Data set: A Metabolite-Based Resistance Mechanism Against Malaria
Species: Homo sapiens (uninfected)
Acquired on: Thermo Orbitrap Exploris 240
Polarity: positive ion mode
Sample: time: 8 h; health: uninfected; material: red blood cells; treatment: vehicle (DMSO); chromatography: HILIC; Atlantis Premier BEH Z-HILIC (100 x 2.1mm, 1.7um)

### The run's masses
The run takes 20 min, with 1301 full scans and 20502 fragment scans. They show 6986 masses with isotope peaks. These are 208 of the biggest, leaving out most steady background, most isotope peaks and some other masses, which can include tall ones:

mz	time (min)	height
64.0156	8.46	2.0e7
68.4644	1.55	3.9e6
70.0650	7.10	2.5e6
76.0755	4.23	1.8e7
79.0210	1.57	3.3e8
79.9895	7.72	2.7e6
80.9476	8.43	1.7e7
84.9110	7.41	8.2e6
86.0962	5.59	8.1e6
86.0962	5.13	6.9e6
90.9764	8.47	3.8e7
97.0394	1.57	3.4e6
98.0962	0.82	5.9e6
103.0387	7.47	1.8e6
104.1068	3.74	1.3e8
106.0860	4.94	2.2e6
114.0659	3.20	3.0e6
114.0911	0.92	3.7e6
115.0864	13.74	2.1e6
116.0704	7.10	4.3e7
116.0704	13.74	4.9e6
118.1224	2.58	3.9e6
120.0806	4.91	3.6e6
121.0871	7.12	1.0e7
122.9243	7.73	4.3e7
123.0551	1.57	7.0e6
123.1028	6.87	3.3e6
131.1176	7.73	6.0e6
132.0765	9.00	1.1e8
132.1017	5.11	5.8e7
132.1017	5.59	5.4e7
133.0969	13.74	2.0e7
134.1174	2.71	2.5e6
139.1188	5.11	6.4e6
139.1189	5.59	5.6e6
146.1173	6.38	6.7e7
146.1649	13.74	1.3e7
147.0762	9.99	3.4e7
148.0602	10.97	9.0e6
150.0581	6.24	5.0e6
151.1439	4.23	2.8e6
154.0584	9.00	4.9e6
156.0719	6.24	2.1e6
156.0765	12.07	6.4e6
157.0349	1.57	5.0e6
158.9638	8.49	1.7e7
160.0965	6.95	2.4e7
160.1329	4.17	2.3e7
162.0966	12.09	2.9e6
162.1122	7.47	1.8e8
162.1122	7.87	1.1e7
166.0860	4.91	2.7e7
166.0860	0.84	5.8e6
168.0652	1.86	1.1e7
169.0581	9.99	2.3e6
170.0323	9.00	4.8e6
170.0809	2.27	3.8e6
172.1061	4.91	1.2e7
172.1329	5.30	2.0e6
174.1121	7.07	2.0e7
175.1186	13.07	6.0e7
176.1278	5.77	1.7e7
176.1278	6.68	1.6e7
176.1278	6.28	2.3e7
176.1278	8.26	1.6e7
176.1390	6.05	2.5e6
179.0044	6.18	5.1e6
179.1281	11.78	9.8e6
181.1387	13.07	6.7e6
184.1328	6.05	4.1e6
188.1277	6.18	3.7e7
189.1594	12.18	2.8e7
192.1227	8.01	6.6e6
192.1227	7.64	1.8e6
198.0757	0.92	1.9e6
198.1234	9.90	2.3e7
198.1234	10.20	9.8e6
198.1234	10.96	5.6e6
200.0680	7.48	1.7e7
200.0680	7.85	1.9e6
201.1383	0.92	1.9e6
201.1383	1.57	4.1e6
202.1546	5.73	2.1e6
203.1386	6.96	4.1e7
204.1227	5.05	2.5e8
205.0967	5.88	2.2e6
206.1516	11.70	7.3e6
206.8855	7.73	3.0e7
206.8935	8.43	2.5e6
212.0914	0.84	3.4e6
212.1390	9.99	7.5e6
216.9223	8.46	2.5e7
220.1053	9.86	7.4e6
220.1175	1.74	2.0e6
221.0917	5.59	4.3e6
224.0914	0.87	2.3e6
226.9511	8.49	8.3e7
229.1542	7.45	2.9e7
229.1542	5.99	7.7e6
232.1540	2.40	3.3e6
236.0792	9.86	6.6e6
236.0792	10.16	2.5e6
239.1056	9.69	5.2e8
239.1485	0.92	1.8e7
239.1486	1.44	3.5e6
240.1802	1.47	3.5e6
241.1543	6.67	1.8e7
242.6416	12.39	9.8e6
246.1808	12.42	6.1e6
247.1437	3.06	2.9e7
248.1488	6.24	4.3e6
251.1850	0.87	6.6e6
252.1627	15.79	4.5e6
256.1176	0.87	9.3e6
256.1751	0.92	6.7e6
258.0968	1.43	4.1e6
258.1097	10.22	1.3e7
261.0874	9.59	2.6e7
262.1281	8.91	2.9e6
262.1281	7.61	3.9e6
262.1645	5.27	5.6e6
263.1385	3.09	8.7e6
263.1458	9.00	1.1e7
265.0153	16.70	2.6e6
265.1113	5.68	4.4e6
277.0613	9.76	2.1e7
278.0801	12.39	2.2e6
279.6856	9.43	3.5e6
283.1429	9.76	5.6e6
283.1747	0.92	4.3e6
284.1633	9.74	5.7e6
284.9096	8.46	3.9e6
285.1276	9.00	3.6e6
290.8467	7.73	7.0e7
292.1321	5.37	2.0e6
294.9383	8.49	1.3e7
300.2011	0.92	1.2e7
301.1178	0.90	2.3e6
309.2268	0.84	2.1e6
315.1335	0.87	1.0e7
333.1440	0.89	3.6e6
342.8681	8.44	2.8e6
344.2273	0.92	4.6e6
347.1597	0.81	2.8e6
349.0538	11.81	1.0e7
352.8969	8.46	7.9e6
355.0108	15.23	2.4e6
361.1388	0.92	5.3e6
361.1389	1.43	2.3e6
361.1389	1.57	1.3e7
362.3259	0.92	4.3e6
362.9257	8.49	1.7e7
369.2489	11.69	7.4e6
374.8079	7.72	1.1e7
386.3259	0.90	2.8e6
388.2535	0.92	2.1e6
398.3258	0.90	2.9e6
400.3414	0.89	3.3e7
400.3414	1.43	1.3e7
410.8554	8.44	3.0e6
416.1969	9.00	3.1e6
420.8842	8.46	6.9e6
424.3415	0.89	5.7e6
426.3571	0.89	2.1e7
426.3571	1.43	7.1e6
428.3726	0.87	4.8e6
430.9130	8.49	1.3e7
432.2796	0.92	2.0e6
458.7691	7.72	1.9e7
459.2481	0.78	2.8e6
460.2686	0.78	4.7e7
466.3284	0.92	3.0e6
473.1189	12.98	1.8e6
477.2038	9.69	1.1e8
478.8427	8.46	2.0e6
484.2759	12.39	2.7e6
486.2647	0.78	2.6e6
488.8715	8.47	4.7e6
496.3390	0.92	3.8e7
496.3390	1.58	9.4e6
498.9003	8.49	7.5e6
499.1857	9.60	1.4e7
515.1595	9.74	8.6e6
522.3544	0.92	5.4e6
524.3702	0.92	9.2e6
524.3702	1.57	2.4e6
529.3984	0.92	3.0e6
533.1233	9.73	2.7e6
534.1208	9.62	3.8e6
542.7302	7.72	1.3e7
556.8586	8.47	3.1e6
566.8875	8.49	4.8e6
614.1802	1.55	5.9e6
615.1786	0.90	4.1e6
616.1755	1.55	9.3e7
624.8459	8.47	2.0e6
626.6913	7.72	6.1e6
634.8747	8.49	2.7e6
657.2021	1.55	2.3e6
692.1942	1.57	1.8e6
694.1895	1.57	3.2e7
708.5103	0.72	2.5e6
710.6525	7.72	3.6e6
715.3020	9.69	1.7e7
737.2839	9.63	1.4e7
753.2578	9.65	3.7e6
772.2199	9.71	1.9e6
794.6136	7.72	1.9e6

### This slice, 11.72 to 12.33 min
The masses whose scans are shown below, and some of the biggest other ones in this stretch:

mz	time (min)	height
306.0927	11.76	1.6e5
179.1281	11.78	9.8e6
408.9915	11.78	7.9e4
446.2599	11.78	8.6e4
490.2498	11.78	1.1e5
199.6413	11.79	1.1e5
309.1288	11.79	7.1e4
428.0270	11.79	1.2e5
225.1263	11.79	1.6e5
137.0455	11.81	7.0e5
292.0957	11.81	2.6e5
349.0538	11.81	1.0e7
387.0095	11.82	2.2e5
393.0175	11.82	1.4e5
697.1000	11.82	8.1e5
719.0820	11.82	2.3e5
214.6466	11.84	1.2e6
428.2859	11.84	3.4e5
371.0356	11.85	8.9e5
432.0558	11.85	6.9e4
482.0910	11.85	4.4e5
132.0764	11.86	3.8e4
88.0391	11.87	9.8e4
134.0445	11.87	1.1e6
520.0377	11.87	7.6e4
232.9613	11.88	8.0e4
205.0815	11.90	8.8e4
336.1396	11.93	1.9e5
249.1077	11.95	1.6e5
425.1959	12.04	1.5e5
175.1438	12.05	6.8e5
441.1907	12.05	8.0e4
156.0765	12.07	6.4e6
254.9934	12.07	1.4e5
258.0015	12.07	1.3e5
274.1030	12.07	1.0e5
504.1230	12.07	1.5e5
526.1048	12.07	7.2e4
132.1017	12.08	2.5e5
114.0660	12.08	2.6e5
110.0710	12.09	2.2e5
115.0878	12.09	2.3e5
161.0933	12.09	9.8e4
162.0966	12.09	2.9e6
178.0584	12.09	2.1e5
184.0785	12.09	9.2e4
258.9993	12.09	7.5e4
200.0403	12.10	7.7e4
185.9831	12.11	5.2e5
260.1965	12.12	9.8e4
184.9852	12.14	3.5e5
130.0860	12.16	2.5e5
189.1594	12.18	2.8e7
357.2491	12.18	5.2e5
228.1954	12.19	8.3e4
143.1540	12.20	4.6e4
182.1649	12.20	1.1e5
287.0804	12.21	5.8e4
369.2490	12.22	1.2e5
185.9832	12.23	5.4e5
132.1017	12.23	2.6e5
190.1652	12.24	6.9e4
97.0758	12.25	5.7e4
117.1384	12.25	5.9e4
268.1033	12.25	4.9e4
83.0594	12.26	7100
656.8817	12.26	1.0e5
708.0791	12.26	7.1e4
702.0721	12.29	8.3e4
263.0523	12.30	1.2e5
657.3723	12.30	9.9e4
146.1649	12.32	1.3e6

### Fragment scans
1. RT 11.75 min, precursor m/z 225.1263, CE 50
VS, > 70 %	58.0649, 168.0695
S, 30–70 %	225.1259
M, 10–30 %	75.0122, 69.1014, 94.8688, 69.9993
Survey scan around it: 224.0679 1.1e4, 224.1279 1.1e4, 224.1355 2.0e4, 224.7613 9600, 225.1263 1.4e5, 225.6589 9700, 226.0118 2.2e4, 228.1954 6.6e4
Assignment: Ion formula C8H21N2O3S+; adduct and structure open. (p = 0.96).
Peak assignments:
  58.0649 = C3H8N+
  168.0695 = C5H14NO3S+
  225.1259 = precursor

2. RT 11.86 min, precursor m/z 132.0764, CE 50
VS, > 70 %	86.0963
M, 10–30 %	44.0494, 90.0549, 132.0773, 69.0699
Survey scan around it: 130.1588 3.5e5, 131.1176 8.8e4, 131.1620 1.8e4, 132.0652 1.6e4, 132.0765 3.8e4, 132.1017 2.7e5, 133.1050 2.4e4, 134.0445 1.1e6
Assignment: Tentative composition C4H10N3O2+. Some main peaks are unassigned, so the spectrum may be mixed. The spectrum may be mixed.

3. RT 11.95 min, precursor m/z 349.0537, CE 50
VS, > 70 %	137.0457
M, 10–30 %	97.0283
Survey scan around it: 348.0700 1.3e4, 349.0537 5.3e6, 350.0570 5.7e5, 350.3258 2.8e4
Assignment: [M+H]+, C10H13N4O8P, O=P(O)(O)OCC1OC(n2cnc3c(O)ncnc32)C(O)C1O, Inosine-5'-monophosphate [level 2].
Peak assignments:
  97.0283 = C5H5O2+
  137.0457 = C5H5N4O+

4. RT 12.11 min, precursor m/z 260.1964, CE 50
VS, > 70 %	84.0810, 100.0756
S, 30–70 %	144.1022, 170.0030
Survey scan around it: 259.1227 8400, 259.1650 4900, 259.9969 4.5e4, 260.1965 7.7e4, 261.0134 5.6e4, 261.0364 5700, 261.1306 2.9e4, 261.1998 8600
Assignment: Ion formula C12H26N3O3+; adduct and structure open. (p = 0.95).
Peak assignments:
  84.0810 = C5H10N+
  100.0756 = C5H10NO+
  144.1022 = C7H14NO2+

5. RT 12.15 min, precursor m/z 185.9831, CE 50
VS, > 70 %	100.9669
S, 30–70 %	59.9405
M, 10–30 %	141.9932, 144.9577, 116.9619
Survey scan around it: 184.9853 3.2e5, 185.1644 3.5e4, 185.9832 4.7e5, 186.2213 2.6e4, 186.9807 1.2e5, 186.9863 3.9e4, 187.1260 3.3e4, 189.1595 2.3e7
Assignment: Reads as inorganic or metal-containing ion. (p = 0.80)

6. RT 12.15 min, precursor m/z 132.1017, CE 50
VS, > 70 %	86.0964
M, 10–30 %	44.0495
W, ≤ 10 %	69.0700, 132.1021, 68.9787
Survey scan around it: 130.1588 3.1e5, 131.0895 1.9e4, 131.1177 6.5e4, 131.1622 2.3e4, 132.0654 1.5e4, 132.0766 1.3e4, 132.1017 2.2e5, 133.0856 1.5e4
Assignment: Likely Leucine, CC(C)CC(N)C(=O)O or a close isomer (C6H13NO2, [M+H]+). (p = 0.82). Likely class: Carboxylic acids and derivatives.
Peak assignments:
  44.0495 = C2H6N+
  69.0700 = C5H9+
  86.0964 = C5H12N+
  132.1021 = precursor

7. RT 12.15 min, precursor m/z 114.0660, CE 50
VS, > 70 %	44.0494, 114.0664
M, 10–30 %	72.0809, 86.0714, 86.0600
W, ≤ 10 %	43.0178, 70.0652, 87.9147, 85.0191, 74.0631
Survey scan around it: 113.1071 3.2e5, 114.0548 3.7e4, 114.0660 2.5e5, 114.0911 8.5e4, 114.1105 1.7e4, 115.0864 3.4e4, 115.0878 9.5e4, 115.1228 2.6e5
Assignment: Likely Creatinine, CN1CC(=O)NC1=N (C4H7N3O, [M+H]+). (p = 0.87). Likely class: Carboxylic acids and derivatives.
Peak assignments:
  43.0178 = C2H3O+
  44.0494 = C2H6N+
  86.0714 = C3H8N3+
  114.0664 = precursor
Ranked candidates for C4H7N3O [M+H]+:
  Creatinine, CN1CC(=O)NC1=N: 0.87
  other: 0.13

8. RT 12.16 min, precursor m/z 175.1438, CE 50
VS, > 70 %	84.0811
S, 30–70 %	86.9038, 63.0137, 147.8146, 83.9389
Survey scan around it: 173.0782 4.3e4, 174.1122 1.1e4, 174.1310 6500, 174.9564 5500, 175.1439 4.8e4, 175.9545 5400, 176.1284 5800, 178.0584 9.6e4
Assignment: Ion C8H19N2O2+, likely [M+H]+ of C8H18N2O2; structure open. Some main peaks are unassigned, so the spectrum may be mixed.

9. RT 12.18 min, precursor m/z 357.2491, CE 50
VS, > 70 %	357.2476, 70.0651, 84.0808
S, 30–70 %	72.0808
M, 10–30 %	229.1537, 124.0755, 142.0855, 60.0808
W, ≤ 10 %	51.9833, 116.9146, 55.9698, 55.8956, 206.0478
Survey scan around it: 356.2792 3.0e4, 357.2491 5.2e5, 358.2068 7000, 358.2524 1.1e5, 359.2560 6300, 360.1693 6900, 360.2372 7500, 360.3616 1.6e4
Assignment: Ion C17H33N4O4+, likely [M+H]+ of C17H32N4O4; structure open. (p = 0.73).
Peak assignments:
  60.0808 = C3H10N+
  70.0651 = C4H8N+
  72.0808 = C4H10N+
  84.0808 = C5H10N+
  124.0755 = C7H10NO+
  142.0855 = C7H12NO2+
  229.1537 = C11H21N2O3+
  357.2476 = precursor

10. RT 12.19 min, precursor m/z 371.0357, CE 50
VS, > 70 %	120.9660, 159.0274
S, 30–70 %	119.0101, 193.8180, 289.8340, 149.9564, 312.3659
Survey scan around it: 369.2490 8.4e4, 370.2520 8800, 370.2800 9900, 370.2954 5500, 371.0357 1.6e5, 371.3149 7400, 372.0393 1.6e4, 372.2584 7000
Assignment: This mass peaks at the same time as that of scan 3, and together they fit one molecule, C10H13N4O8P, as [M+H]+ there and [M+Na]+ here. That would make the ion C10H13N4NaO8P+.

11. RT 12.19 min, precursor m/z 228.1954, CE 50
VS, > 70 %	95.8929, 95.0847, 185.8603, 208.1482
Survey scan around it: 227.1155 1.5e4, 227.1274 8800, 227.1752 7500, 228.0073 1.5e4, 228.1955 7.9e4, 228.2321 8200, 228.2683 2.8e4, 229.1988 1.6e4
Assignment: Ion formula C13H26NO2+; adduct and structure open. Some main peaks are unassigned, so the spectrum may be mixed.

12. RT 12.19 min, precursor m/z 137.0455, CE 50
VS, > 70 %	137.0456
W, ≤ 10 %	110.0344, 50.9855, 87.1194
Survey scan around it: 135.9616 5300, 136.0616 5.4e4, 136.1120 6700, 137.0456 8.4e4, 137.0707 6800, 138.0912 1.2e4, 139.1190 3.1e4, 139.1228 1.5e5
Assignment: This mass peaks at the same time as that of scan 3, whose fragments include this mass, so it may be a piece broken off in the ion source. Going by this scan only: Ion formula C5H5N4O+; adduct and structure open. May be an in-source fragment.

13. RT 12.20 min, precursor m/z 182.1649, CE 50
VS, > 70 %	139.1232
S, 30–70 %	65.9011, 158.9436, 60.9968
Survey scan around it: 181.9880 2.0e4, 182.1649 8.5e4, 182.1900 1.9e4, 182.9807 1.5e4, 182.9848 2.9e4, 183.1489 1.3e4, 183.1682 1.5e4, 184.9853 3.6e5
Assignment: Tentative composition C10H20N3+. Some main peaks are unassigned, so the spectrum may be mixed.

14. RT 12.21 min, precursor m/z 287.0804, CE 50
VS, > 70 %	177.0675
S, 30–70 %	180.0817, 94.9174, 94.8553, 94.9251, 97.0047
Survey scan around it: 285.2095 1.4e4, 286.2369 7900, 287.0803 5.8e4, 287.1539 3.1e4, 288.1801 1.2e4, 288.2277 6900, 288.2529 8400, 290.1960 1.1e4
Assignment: Ion C9H21O6P2+, likely [M+H]+ of C9H20O6P2; structure open. A better scan would help confirm this. (p = 0.77).
Peak assignments:
  97.0047 = CH6O3P+
  177.0675 = C7H14O3P+
Ranked candidates for C9H20O6P2 [M+H]+:
  CCC1(COP(C)(=O)OC)COP(C)(=O)OC1: 0.38
  other: 0.62

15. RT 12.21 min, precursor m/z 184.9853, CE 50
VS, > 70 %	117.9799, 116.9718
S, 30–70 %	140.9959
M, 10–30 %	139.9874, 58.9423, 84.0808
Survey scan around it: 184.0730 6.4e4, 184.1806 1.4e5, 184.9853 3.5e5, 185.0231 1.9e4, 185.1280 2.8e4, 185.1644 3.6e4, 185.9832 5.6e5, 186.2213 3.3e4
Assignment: Reads as inorganic or metal-containing ion. (p = 0.80)

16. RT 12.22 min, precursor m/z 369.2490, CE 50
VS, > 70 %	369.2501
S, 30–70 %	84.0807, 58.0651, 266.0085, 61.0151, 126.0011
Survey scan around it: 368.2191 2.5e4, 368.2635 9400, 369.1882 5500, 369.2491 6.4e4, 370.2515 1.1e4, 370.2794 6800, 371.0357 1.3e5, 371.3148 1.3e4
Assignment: Tentative composition C18H33N4O4+. A better scan would help confirm this. (p = 0.76).
Peak assignments:
  58.0651 = C3H8N+
  84.0807 = C5H10N+
  369.2501 = precursor

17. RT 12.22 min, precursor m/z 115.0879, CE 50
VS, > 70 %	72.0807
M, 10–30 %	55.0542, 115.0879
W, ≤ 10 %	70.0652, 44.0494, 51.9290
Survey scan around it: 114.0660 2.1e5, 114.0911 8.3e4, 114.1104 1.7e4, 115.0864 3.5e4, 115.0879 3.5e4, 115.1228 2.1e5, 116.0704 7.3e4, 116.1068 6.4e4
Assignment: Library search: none. No confident formula. The spectrum may be mixed.

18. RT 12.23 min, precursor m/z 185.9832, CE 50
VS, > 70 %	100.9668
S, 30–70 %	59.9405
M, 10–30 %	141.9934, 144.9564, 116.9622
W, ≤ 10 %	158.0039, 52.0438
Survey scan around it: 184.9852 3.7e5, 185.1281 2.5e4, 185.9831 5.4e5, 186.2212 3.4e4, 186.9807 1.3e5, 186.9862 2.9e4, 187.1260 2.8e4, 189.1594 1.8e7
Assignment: Reads as inorganic or metal-containing ion. (p = 0.80)

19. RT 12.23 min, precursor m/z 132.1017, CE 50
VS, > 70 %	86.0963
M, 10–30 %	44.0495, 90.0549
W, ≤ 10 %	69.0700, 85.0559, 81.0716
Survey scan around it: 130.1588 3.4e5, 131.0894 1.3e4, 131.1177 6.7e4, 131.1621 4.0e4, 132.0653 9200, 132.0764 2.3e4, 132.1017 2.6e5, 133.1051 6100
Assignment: Likely Leucine, CC(C)CC(N)C(=O)O or a close isomer (C6H13NO2, [M+H]+). (p = 0.81). Likely class: Carboxylic acids and derivatives.
Peak assignments:
  44.0495 = C2H6N+
  69.0700 = C5H9+
  86.0963 = C5H12N+
  90.0549 = C3H8NO2+

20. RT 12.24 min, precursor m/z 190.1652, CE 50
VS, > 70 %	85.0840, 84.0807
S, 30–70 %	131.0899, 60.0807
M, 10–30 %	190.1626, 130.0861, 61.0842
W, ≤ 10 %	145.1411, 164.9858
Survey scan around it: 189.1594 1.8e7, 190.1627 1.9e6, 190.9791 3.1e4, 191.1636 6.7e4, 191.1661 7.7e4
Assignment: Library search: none. No confident formula.

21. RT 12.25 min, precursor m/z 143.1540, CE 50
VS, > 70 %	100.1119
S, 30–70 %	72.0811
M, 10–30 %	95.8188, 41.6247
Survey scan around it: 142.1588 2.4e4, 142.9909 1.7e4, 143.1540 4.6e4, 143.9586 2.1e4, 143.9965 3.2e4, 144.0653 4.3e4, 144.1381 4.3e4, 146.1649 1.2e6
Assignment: Ion formula C8H19N2+; adduct and structure open. (p = 1.00).
Peak assignments:
  72.0811 = C4H10N+
  100.1119 = C6H14N+

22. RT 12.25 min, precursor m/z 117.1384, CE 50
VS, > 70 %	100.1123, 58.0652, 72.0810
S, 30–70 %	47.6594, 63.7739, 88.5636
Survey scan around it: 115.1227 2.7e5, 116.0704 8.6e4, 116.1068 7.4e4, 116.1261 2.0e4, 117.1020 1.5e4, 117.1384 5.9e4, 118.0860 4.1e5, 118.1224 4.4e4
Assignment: Ion C6H17N2+, likely [M+H]+ of C6H16N2; structure open. (p = 0.98).
Peak assignments:
  58.0652 = C3H8N+
  72.0810 = C4H10N+
  100.1123 = C6H14N+

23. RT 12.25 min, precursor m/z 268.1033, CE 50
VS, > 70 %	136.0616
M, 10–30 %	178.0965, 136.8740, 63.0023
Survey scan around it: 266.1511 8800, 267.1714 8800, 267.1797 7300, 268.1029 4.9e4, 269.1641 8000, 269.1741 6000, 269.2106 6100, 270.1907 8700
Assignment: Tentative composition C10H14N5O4+. (p = 0.65).
Peak assignments:
  136.0616 = C5H6N5+
  178.0965 = C9H12N3O+
Ranked candidates for C10H13N5O4 [M+H]+:
  2-(hydroxymethyl)-5-(2-imino-1H-purin-9-yl)oxolane-3,4-diol, N=c1nc2c(c[nH]1)ncn2C1OC(CO)C(O)C1O: 0.15
  Adenosine, Nc1ncnc2c1ncn2C1OC(CO)C(O)C1O: 0.03
  other: 0.82

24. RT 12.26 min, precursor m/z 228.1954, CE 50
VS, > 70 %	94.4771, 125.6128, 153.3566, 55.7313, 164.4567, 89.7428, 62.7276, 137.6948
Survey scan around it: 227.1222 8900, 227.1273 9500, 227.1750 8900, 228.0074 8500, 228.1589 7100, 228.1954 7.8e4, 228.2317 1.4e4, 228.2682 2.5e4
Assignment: Ion formula C13H26NO2+; adduct and structure open. A better scan would help confirm this. Some main peaks are unassigned, so the spectrum may be mixed.

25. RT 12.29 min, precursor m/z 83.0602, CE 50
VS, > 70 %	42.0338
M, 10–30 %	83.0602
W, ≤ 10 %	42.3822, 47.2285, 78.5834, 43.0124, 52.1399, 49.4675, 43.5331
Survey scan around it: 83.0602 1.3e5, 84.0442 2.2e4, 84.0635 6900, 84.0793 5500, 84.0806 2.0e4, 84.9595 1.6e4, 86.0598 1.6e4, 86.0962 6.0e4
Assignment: Ion formula C4H7N2+; adduct and structure open. A better scan would help confirm this. (p = 0.98).
Peak assignments:
  42.0338 = C2H4N+
  83.0602 = precursor

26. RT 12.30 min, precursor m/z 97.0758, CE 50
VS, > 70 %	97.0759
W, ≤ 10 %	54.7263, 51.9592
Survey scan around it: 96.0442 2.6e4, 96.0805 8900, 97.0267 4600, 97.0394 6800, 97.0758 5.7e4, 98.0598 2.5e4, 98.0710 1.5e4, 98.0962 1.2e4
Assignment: Ion formula C5H9N2+; adduct and structure open. A better scan would help confirm this.

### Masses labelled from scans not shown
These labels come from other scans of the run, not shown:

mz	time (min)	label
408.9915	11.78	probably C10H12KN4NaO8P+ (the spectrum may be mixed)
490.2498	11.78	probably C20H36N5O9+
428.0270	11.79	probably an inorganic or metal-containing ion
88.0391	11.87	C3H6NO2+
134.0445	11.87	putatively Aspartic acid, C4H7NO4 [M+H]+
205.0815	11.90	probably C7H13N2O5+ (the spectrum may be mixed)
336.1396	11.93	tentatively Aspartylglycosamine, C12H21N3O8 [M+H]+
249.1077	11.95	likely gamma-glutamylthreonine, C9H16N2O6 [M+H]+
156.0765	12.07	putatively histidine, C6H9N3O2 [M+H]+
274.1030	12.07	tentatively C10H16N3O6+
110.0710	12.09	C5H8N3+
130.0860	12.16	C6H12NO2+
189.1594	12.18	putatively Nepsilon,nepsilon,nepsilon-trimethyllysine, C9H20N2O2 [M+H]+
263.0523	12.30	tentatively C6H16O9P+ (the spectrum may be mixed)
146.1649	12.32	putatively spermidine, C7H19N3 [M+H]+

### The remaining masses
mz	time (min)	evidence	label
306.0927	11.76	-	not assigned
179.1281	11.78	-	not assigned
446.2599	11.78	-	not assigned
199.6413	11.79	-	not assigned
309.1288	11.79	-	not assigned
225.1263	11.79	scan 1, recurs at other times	C8H21N2O3S+ (perhaps background, or a peak's tail)
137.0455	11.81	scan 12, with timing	C5H5N4O+, probably an in-source fragment of the molecule that gives 349.0538 (putatively Inosine-5'-monophosphate)
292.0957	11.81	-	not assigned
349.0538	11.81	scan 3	putatively Inosine-5'-monophosphate, C10H13N4O8P [M+H]+
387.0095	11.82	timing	probably [M+K]+ of the molecule that gives 349.0538 (putatively Inosine-5'-monophosphate)
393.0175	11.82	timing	probably [M+2Na-H]+ of the molecule that gives 349.0538 (putatively Inosine-5'-monophosphate)
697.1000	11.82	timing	probably [2M+H]+ of the molecule that gives 349.0538 (putatively Inosine-5'-monophosphate)
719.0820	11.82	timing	probably [2M+Na]+ of the molecule that gives 349.0538 (putatively Inosine-5'-monophosphate)
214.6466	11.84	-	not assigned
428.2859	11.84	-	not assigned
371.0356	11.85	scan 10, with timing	probably [M+Na]+ of the molecule that gives 349.0538 (putatively Inosine-5'-monophosphate)
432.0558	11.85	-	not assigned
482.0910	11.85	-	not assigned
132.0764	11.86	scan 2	tentatively C4H10N3O2+ (the spectrum may be mixed)
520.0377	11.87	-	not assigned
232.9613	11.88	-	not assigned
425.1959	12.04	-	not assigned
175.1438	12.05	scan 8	probably C8H18N2O2 [M+H]+ (the spectrum may be mixed)
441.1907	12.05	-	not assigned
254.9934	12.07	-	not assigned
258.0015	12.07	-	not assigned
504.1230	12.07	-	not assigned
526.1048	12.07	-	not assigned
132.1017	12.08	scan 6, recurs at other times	likely Leucine or an isomer, C6H13NO2 [M+H]+ (perhaps background, or a peak's tail)
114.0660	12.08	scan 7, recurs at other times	likely Creatinine, C4H7N3O [M+H]+ (perhaps background, or a peak's tail)
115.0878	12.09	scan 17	not assigned
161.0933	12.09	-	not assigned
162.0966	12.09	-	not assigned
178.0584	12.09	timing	probably [M+Na]+ of the molecule that gives 156.0765 (putatively histidine)
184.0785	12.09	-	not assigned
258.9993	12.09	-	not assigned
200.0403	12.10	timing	probably [M+2Na-H]+ of the molecule that gives 156.0765 (putatively histidine)
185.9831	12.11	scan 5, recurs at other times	probably an inorganic or metal-containing ion (perhaps background, or a peak's tail)
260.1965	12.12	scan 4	C12H26N3O3+
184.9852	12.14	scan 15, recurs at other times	probably an inorganic or metal-containing ion (perhaps background, or a peak's tail)
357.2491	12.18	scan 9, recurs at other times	probably C17H32N4O4 [M+H]+ (perhaps background, or a peak's tail)
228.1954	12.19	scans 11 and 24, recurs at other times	probably C13H26NO2+ (the spectrum may be mixed) (perhaps background, or a peak's tail)
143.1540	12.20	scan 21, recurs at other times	C8H19N2+ (perhaps background, or a peak's tail)
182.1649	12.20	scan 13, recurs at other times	tentatively C10H20N3+ (the spectrum may be mixed) (perhaps background, or a peak's tail)
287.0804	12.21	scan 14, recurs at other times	probably C9H20O6P2 [M+H]+ (perhaps background, or a peak's tail)
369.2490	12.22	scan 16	tentatively C18H33N4O4+
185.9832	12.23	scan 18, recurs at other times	probably an inorganic or metal-containing ion (perhaps background, or a peak's tail)
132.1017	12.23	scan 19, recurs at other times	likely Leucine or an isomer, C6H13NO2 [M+H]+ (perhaps background, or a peak's tail)
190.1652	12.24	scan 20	not assigned
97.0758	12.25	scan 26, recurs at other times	probably C5H9N2+ (perhaps background, or a peak's tail)
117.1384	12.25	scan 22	probably C6H16N2 [M+H]+
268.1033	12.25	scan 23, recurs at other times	tentatively C10H14N5O4+ (perhaps background, or a peak's tail)
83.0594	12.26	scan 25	probably C4H7N2+
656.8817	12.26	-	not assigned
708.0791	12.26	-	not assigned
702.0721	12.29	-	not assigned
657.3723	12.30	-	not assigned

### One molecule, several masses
- At 11.81 min, 7 masses probably come from one molecule, putatively Inosine-5'-monophosphate (C10H13N4O8P): 349.0538 [M+H]+, 371.0356 [M+Na]+, 387.0095 [M+K]+, 393.0175 [M+2Na-H]+, 697.1000 [2M+H]+, 719.0820 [2M+Na]+ and 137.0455 fragment.
- At 12.07 min, 3 masses probably come from one molecule, putatively histidine (C6H9N3O2): 156.0765 [M+H]+, 178.0584 [M+Na]+ and 200.0403 [M+2Na-H]+.